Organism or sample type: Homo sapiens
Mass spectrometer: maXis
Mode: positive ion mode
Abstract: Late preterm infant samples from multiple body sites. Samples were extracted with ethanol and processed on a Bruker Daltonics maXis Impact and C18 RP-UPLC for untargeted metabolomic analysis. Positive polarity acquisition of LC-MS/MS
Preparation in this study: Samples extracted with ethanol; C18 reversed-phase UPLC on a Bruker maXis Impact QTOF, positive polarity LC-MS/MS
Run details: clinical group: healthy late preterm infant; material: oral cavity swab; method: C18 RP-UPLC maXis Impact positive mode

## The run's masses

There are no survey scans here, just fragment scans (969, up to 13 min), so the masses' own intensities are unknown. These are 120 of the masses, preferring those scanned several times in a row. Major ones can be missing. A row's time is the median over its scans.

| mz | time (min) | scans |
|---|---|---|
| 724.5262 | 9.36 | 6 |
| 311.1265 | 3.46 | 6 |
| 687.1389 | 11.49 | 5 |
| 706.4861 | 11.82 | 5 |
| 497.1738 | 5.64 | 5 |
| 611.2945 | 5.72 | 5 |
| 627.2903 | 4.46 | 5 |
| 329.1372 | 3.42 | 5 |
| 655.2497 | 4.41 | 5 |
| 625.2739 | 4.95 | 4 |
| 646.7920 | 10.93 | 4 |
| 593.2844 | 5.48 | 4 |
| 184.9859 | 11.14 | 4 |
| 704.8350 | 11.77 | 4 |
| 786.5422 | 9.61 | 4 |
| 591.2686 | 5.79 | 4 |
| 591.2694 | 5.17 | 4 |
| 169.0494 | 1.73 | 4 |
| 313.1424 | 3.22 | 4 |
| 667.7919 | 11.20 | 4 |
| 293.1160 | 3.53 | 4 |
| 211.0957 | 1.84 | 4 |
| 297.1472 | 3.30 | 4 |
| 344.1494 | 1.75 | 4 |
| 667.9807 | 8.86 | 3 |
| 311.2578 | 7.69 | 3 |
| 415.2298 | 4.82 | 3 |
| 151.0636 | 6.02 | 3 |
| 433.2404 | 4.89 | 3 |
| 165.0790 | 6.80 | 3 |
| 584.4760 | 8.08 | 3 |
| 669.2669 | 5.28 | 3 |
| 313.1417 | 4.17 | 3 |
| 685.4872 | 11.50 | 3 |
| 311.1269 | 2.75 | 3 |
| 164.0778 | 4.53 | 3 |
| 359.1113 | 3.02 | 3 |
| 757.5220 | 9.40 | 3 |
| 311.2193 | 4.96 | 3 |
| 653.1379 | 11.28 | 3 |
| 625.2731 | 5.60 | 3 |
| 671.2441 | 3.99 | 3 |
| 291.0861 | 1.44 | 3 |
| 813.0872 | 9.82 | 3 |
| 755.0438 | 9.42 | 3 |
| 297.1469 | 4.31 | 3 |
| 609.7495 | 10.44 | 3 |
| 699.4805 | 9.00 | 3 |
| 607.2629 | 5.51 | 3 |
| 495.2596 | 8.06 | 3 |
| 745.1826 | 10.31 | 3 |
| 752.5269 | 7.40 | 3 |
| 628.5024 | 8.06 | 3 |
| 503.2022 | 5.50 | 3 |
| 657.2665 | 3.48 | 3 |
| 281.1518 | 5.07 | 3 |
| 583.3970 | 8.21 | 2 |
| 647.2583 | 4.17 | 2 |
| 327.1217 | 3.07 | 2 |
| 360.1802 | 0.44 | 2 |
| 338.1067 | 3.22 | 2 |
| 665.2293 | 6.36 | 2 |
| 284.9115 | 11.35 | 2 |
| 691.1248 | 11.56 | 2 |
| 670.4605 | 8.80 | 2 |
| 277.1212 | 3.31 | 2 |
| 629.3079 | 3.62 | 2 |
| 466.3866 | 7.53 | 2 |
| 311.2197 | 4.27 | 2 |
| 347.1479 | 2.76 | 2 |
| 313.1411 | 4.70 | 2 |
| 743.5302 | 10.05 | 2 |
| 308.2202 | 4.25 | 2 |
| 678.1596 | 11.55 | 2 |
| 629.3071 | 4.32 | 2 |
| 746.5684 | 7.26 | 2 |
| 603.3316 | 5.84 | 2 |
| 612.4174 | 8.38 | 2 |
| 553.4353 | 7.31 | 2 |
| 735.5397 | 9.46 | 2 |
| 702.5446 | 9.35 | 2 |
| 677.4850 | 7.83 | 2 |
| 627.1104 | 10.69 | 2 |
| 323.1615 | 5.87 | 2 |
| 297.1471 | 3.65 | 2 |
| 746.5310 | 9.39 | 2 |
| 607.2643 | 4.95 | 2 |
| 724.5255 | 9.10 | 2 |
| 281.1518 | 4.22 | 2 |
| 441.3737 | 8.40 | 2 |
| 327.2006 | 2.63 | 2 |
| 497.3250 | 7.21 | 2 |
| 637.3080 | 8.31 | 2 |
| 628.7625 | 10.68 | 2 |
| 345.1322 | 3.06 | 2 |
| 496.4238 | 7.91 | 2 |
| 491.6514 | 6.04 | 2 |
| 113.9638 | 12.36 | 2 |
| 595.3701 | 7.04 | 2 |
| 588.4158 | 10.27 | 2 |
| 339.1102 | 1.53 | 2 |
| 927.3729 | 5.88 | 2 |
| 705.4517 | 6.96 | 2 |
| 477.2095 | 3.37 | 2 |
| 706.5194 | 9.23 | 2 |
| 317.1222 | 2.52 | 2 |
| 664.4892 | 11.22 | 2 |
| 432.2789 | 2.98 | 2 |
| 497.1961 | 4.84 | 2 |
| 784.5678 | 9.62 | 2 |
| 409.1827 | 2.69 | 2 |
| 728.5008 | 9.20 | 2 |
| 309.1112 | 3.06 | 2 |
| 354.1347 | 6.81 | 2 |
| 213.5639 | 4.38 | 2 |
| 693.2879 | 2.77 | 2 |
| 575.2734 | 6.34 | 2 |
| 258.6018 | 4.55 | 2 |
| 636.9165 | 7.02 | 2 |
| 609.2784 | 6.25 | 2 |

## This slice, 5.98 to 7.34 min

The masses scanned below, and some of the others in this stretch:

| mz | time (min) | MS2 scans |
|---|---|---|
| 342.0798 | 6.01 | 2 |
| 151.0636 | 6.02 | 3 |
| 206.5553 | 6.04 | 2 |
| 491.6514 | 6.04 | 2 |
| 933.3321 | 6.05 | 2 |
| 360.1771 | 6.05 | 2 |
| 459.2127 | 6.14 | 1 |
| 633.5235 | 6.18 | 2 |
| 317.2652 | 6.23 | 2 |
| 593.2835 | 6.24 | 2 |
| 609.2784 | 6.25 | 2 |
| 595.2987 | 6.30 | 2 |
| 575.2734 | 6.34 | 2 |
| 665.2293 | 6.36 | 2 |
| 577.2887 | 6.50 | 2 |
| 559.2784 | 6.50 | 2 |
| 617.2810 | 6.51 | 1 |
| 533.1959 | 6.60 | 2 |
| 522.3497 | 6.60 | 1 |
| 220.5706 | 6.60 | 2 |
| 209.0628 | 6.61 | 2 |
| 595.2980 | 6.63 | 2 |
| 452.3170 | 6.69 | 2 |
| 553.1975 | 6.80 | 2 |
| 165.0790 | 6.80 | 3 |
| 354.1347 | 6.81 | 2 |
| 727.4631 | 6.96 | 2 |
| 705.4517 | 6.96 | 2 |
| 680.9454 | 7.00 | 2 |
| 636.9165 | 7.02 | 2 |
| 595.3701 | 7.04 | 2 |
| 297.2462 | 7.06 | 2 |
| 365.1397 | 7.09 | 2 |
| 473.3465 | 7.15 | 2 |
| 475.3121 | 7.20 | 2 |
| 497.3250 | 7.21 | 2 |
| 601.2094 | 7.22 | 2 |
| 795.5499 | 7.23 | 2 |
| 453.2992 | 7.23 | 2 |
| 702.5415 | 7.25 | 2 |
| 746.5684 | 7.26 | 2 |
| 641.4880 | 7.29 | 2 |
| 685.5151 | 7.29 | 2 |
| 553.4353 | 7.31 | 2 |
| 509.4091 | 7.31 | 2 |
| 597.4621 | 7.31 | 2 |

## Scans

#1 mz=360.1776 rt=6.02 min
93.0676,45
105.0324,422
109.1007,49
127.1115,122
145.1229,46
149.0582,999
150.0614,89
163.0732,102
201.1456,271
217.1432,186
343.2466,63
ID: Ion formula C20H26NO5+; adduct and structure open. A better scan would help confirm this.
Peak formulas, by exact mass:
105.0324 C7H5O+
109.1007 C8H13+
127.1115 C8H15O+
145.1229 C8H17O2+
149.0582 C9H9O2+
163.0732 C10H11O2+
217.1432 C11H21O4+

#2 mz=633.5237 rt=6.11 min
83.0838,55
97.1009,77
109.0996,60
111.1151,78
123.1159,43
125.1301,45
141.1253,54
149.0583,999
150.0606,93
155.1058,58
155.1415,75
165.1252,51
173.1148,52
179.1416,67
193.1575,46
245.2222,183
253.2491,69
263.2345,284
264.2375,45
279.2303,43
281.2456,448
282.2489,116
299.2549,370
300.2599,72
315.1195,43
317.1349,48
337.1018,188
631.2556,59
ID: Tentative composition C36H73O8+. A better scan would help confirm this.
Peak formulas, by exact mass:
83.0838 C6H11+
97.1009 C7H13+
109.0996 C8H13+
111.1151 C8H15+
123.1159 C9H15+
141.1253 C9H17O+
149.0583 C9H9O2+
155.1058 C9H15O2+
155.1415 C10H19O+
165.1252 C11H17O+
179.1416 C12H19O+
193.1575 C13H21O+
253.2491 C17H33O+
263.2345 C18H31O+
279.2303 C18H31O2+
281.2456 C18H33O2+
299.2549 C18H35O3+

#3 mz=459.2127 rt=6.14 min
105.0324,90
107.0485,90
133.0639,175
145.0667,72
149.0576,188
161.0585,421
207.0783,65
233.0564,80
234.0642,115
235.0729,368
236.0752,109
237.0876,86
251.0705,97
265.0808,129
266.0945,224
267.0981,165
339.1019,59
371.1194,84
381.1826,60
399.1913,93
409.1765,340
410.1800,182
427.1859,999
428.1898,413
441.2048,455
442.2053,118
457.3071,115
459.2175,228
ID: Ranked ion formulas (unconfirmed): C24H31N2O7+, score 0.37. Precursor loses CH4O to 427.1859.

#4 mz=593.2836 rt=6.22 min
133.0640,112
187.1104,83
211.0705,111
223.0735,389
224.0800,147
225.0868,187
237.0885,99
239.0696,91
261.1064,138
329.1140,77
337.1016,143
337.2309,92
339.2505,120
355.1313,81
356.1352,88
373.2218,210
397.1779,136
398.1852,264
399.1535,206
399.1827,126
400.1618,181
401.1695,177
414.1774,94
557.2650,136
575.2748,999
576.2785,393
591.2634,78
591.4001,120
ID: Ranked ion formulas (unconfirmed): C26H46N2O11P+, score 0.18; C28H41N4O10+, score 0.17; C33H41N2O8+, score 0.15. Precursor loses H2O to 575.2748, 2 H2O to 557.2650.

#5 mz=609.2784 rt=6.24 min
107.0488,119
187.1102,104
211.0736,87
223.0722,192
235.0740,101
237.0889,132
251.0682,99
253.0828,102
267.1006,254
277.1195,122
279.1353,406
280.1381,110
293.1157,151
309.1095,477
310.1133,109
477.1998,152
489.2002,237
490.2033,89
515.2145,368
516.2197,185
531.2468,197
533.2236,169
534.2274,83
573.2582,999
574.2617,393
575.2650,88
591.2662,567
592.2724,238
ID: Ranked ion formulas (unconfirmed): C28H41N4O11+, score 0.11; C33H41N2O9+, score 0.10. Precursor loses H2O to 591.2662, 2 H2O to 573.2582.

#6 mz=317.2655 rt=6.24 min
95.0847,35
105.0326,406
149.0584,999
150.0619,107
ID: Tentative composition C18H37O4+. A better scan would help confirm this.

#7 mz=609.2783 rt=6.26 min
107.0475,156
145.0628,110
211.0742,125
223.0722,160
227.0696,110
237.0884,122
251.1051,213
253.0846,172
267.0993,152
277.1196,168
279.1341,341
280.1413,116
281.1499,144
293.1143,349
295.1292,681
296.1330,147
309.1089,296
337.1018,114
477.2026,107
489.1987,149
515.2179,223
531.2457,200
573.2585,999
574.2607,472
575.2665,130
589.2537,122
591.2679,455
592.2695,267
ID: Ranked ion formulas (unconfirmed): C28H41N4O11+, score 0.10; C40H37N2O4+, score 0.09. Precursor loses H2O to 591.2679, 2 H2O to 573.2585.

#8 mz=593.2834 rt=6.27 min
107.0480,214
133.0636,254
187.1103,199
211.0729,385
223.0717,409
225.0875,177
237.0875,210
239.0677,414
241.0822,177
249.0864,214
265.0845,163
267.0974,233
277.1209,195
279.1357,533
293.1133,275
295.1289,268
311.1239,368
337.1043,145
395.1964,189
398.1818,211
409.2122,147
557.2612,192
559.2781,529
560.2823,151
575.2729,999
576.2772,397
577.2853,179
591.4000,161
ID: Ranked ion formulas (unconfirmed): C26H46N2O11P+, score 0.16; C28H41N4O10+, score 0.16; C33H41N2O8+, score 0.14. Precursor loses H2O to 575.2729, 2 H2O to 557.2612.

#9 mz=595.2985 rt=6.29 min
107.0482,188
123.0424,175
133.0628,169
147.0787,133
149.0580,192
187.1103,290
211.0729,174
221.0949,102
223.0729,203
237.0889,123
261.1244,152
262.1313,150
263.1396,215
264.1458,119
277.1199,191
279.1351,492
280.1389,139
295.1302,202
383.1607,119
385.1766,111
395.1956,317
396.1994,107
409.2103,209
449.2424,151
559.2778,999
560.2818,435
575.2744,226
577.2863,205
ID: Tentative composition C38H43O6+. A better scan would help confirm this.
Peak formulas, by exact mass:
107.0482 C7H7O+
123.0424 C7H7O2+
133.0628 C9H9O+
147.0787 C10H11O+
149.0580 C9H9O2+
187.1103 C13H15O+
211.0729 C14H11O2+
221.0949 C16H13O+
223.0729 C15H11O2+
237.0889 C16H13O2+
261.1244 C19H17O+
263.1396 C19H19O+
277.1199 C19H17O2+
279.1351 C19H19O2+
295.1302 C19H19O3+
383.1607 C26H23O3+
385.1766 C26H25O3+
395.1956 C28H27O2+
449.2424 C32H33O2+
559.2778 C38H39O4+ (2 H2O lost)

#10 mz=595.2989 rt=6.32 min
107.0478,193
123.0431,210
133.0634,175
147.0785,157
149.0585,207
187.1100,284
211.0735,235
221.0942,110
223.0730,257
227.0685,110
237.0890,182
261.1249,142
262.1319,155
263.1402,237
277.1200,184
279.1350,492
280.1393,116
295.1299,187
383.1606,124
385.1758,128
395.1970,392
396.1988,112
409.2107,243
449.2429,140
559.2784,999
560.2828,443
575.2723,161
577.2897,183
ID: Tentative composition C38H43O6+. A better scan would help confirm this.
Peak formulas, by exact mass:
107.0478 C7H7O+
123.0431 C7H7O2+
133.0634 C9H9O+
147.0785 C10H11O+
149.0585 C9H9O2+
187.1100 C13H15O+
211.0735 C14H11O2+
221.0942 C16H13O+
223.0730 C15H11O2+
227.0685 C14H11O3+
237.0890 C16H13O2+
261.1249 C19H17O+
263.1402 C19H19O+
277.1200 C19H17O2+
279.1350 C19H19O2+
295.1299 C19H19O3+
383.1606 C26H23O3+
385.1758 C26H25O3+
395.1970 C28H27O2+
409.2107 C29H29O2+
449.2429 C32H33O2+
559.2784 C38H39O4+ (2 H2O lost)
577.2897 C38H41O5+ (H2O lost)

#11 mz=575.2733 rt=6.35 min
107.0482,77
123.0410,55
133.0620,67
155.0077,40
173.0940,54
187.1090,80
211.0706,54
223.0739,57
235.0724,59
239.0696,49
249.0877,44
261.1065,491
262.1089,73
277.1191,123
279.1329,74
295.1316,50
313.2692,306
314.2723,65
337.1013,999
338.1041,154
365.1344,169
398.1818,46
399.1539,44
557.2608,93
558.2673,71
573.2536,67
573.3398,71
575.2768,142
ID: Ranked ion formulas (unconfirmed): C28H39N4O9+, score 0.12.

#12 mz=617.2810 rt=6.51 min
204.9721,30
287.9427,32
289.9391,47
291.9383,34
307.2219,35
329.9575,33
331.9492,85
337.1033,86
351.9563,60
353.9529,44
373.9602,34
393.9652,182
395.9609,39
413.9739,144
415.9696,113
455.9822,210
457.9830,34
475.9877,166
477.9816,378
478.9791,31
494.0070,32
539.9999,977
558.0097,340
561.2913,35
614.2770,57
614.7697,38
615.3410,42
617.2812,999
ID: Tentative composition C38H42NaO6+. This ion alone may not settle the call. Much of the strong signal is not assigned to this ion.

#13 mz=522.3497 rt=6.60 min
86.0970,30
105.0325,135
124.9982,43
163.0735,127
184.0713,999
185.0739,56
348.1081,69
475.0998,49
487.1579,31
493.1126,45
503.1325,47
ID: Ion formula C26H53NO7P+; adduct and structure open. A better scan would help confirm this.
Peak formulas, by exact mass:
105.0325 C7H5O+
124.9982 C2H6O4P+
163.0735 C10H11O2+
184.0713 C5H15NO4P+

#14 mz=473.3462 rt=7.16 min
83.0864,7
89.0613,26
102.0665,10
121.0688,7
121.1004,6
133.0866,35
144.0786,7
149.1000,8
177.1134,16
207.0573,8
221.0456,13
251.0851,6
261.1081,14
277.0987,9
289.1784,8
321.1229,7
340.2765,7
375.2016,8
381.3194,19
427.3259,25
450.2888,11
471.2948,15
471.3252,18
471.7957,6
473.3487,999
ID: Tentative composition C26H49O7+. A better scan would help confirm this.

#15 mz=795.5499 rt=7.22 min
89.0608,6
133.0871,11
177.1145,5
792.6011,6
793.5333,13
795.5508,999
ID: Tentative composition C39H80NaO14+. This ion alone may not settle the call.

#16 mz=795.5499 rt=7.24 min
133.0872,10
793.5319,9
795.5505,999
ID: Likely formula C39H80O14 ([M+Na]+, ion C39H80NaO14+). This ion alone may not settle the call.
Peak formulas, by exact mass:
133.0872 C6H13O3+
795.5505 C39H80NaO14+ (precursor)

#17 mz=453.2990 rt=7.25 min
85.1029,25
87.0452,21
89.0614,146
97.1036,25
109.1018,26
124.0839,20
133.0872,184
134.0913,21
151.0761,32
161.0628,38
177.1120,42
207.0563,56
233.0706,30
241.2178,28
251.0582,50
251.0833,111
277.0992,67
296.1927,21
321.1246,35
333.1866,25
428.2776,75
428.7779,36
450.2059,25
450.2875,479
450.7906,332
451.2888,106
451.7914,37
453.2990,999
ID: Tentative composition C27H42NaO4+. This ion alone may not settle the call.

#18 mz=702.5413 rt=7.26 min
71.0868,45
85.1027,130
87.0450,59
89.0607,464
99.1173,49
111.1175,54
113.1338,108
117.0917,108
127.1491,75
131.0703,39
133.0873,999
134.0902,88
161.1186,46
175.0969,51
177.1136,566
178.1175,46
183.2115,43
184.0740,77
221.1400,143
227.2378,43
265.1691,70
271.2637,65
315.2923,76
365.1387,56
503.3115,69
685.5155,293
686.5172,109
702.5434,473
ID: [M+NH4]+ of C35H72O12; a weak lead is CCCCCCCCCCCCCOCCOCCOCCOCCOCCOCCOCCOCCOCCOCCOCCO or something close to it. Likely class: Organooxygen compounds. A better scan would help confirm this.
Structure candidates for C35H72O12 [M+NH4]+, most likely first:
CCCCCCCCCCCCCOCCOCCOCCOCCOCCOCCOCCOCCOCCOCCOCCO: 0.33
CC(C)CCCCCCCCCCOCCOCCOCCOCCOCCOCCOCCOCCOCCOCCOCCO: 0.06
none of these: 0.61
Peak formulas, by exact mass:
71.0868 C5H11+
85.1027 C6H13+
87.0450 C4H7O2+
89.0607 C4H9O2+
99.1173 C7H15+
111.1175 C8H15+
113.1338 C8H17+
117.0917 C6H13O2+
127.1491 C9H19+
133.0873 C6H13O3+
161.1186 C8H17O3+
175.0969 C8H15O4+
177.1136 C8H17O4+
183.2115 C13H27+
227.2378 C15H31O+
271.2637 C17H35O2+
685.5155 C35H73O12+ (NH3 lost)

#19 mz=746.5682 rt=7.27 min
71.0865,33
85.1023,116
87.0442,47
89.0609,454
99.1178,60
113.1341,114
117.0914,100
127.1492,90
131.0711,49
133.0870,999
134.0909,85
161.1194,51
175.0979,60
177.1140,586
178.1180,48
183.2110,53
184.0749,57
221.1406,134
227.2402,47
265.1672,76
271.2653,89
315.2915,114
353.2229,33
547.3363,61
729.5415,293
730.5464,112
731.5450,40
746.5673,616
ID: Tentative composition C37H80NO13+. A better scan would help confirm this.
Peak formulas, by exact mass:
85.1023 C6H13+
87.0442 C4H7O2+
89.0609 C4H9O2+
99.1178 C7H15+
113.1341 C8H17+
117.0914 C6H13O2+
127.1492 C9H19+
131.0711 C6H11O3+
133.0870 C6H13O3+
175.0979 C8H15O4+
183.2110 C13H27+
184.0749 C12H10NO+
271.2653 C17H35O2+
547.3363 C24H51O13+
729.5415 C37H77O13+ (NH3 lost)
746.5673 C37H80NO13+ (precursor)

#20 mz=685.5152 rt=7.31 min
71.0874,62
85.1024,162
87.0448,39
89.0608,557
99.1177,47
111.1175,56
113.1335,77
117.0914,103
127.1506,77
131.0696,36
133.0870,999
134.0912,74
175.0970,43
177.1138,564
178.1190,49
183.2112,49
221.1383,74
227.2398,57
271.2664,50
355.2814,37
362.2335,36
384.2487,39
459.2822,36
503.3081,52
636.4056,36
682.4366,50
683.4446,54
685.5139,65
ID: Comes out with scan 18, and together they fit one molecule, C35H72O12, as [M+NH4]+ there and [M+H]+ here. [M+H]+ of C35H72O12; a weak lead is CCCCCCCCCCCCCOCCOCCOCCOCCOCCOCCOCCOCCOCCOCCOCCO or something close to it.
Structure candidates for C35H72O12 [M+H]+, most likely first:
CCCCCCCCCCCCCOCCOCCOCCOCCOCCOCCOCCOCCOCCOCCOCCO: 0.42
CC(C)CCCCCCCCCCOCCOCCOCCOCCOCCOCCOCCOCCOCCOCCOCCO: 0.05
none of these: 0.53
Peak formulas, by exact mass:
85.1024 C6H13+
89.0608 C4H9O2+
99.1177 C7H15+
111.1175 C8H15+
113.1335 C8H17+
117.0914 C6H13O2+
133.0870 C6H13O3+
175.0970 C8H15O4+
177.1138 C8H17O4+
183.2112 C13H27+
221.1383 C10H21O5+
503.3081 C22H47O12+
685.5139 C35H73O12+ (precursor)

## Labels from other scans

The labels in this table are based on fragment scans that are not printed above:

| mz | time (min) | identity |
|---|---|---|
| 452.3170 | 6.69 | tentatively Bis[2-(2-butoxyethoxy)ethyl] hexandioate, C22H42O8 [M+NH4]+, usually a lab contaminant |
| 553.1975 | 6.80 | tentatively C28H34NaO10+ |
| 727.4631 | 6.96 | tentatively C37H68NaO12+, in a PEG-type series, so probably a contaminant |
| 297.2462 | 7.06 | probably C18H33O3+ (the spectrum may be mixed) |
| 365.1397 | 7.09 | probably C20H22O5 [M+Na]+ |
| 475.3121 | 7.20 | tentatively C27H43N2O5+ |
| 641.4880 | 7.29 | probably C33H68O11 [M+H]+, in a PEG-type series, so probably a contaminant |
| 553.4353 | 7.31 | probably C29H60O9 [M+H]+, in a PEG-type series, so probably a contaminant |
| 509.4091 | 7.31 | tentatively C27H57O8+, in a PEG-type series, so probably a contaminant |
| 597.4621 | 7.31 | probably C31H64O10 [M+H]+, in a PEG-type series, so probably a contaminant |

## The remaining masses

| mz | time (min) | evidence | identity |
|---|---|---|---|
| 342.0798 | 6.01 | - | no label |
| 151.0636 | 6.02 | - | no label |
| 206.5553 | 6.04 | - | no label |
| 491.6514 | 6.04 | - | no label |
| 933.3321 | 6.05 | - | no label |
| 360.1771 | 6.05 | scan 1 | probably C20H26NO5+ |
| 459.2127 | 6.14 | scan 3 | no label |
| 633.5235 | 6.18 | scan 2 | tentatively C36H73O8+ |
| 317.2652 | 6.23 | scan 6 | tentatively C18H37O4+ |
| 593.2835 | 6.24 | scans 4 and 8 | no label |
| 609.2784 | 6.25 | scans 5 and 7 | no label |
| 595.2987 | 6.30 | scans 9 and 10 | tentatively C38H43O6+ |
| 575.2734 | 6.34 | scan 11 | no label |
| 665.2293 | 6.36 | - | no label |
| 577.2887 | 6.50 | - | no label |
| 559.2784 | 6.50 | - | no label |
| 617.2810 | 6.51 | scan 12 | tentatively C38H42NaO6+ (the spectrum may be mixed) |
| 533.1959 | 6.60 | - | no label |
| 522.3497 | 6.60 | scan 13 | probably C26H53NO7P+ |
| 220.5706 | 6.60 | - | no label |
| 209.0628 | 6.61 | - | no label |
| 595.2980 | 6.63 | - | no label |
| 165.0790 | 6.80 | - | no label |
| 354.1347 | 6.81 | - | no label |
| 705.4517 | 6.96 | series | likely a PEG-type polymer or detergent, one of a series with steps of C2H4O |
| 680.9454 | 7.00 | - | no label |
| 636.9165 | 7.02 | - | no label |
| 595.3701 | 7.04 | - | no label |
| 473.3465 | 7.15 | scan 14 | tentatively C26H49O7+ |
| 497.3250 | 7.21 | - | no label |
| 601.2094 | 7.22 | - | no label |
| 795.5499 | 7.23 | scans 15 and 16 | probably C39H80O14 [M+Na]+ |
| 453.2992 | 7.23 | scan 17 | tentatively C27H42NaO4+ |
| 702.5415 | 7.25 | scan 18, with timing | probably [M+NH4]+ of the molecule that gives 685.5151 (C35H72O12), usually a lab contaminant |
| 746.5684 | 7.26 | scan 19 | tentatively C37H80NO13+ |
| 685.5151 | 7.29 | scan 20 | tentatively CCCCCCCCCCCCCOCCOCCOCCOCCOCCOCCOCCOCCOCCOCCOCCO or an isomer, C35H72O12 [M+H]+, usually a lab contaminant |

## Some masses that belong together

- At 7.29 min, 2 masses probably come from one molecule, tentatively CCCCCCCCCCCCCOCCOCCOCCOCCOCCOCCOCCOCCOCCOCCOCCO or an isomer (C35H72O12), usually a lab contaminant: 685.5151 [M+H]+ and 702.5415 [M+NH4]+.